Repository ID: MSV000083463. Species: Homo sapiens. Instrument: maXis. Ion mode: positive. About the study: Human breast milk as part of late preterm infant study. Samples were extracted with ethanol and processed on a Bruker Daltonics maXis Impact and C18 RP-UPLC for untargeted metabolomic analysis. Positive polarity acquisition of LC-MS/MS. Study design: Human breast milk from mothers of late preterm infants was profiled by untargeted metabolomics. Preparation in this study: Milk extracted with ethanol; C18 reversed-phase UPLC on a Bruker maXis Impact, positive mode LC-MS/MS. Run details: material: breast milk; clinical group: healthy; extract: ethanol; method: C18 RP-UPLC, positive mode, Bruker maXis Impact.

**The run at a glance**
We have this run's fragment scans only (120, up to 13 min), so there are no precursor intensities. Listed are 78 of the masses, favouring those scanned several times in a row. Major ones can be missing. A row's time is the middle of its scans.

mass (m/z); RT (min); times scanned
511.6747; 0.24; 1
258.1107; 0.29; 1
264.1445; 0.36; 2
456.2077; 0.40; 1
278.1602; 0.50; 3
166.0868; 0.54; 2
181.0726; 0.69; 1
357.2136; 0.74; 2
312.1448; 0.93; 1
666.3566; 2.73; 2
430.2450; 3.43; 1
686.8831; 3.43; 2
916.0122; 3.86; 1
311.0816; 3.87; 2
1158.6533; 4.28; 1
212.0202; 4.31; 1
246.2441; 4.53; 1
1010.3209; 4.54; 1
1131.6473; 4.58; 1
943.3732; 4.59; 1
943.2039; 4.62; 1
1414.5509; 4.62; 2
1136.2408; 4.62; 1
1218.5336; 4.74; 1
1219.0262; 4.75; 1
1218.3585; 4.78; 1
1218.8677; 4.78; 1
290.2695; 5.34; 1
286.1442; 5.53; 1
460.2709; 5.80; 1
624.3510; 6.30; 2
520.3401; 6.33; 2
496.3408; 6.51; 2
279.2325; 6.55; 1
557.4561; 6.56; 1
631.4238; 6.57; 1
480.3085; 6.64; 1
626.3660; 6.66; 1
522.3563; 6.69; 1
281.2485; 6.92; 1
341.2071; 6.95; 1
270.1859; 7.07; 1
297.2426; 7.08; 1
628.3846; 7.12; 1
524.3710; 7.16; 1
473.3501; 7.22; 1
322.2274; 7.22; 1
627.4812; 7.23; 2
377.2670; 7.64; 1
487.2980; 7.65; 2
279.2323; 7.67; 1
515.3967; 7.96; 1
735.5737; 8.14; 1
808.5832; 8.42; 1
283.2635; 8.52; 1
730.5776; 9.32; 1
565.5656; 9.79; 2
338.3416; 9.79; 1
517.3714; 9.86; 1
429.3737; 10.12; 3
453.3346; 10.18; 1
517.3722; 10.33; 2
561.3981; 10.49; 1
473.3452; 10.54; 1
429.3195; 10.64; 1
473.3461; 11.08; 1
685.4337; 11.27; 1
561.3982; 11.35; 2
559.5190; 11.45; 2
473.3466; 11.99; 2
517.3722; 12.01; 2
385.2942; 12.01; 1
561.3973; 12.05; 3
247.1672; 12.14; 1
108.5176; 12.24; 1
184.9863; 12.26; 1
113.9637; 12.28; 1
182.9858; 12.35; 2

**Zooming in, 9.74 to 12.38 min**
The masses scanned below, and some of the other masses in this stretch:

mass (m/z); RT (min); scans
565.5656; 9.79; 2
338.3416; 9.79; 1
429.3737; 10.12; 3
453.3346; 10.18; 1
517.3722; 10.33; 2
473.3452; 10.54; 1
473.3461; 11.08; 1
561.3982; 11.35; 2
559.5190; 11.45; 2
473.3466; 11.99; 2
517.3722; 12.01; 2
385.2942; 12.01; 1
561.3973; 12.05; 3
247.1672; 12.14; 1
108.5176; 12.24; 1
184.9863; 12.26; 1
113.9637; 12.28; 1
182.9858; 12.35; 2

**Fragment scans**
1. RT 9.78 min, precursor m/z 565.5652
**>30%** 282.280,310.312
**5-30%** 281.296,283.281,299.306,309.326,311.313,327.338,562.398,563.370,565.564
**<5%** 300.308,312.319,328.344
[M+H]+ of C36H72N2O2; probably N-[2-(hexadecanoylamino)ethyl]octadecanamide, CCCCCCCCCCCCCCCCCC(=O)NCCNC(=O)CCCCCCCCCCCCCCC or a near isomer.

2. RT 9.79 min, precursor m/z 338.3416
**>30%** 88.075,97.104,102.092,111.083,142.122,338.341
Ion formula probably C22H44NO+.

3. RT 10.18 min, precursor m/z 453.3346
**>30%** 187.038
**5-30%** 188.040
Ion formula probably C28H46NaO3+.
Candidates for C28H46O3 [M+Na]+, with the chance of each:
- Cc1c(O)cc2c(c1C=O)OC(C)(CCCC(C)CCCC(C)CCCC(C)C)CC2 0.11
- Cc1cc(O)c(C=O)c2c1OC(C)(CCCC(C)CCCC(C)CCCC(C)C)CC2 0.10
- CC(=O)c1c(O)ccc2c1OC(C)(CCCC(C)CCCC(C)CCCC(C)C)CC2 0.06
- CC(=O)c1cc2c(cc1O)OC(C)(CCCC(C)CCCC(C)CCCC(C)C)CC2 0.04
- not listed 0.69

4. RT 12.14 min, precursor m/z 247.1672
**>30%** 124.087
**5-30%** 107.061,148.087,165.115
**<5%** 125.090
Ion formula probably C12H19N6+.

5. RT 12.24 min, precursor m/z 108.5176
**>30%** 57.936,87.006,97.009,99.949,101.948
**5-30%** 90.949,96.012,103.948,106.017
Likely inorganic or metal-containing ion. A better scan would help confirm this.

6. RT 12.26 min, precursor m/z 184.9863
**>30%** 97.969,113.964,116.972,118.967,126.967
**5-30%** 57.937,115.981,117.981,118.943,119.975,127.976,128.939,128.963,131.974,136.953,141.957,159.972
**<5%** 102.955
Likely inorganic or metal-containing ion.

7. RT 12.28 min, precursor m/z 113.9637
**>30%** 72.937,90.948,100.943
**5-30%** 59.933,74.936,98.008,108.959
Likely inorganic or metal-containing ion.

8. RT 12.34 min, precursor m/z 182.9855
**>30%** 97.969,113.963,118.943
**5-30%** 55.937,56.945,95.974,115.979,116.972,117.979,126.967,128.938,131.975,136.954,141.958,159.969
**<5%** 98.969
Likely inorganic or metal-containing ion.

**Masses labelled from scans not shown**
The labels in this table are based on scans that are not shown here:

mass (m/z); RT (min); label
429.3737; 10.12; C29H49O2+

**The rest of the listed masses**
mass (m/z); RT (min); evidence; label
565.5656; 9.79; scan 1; likely N-[2-(hexadecanoylamino)ethyl]octadecanamide or an isomer, C36H72N2O2 [M+H]+, usually a lab contaminant
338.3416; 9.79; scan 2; tentatively C22H44NO+
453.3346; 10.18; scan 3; tentatively C28H46NaO3+
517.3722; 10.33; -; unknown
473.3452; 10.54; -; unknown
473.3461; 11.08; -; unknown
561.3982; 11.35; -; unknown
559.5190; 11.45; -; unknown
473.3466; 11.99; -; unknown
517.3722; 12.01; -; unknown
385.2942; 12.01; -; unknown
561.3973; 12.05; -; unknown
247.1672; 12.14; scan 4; tentatively C12H19N6+
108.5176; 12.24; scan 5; probably an inorganic or metal-containing ion
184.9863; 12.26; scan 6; probably an inorganic or metal-containing ion
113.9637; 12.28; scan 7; probably an inorganic or metal-containing ion
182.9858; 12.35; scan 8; probably an inorganic or metal-containing ion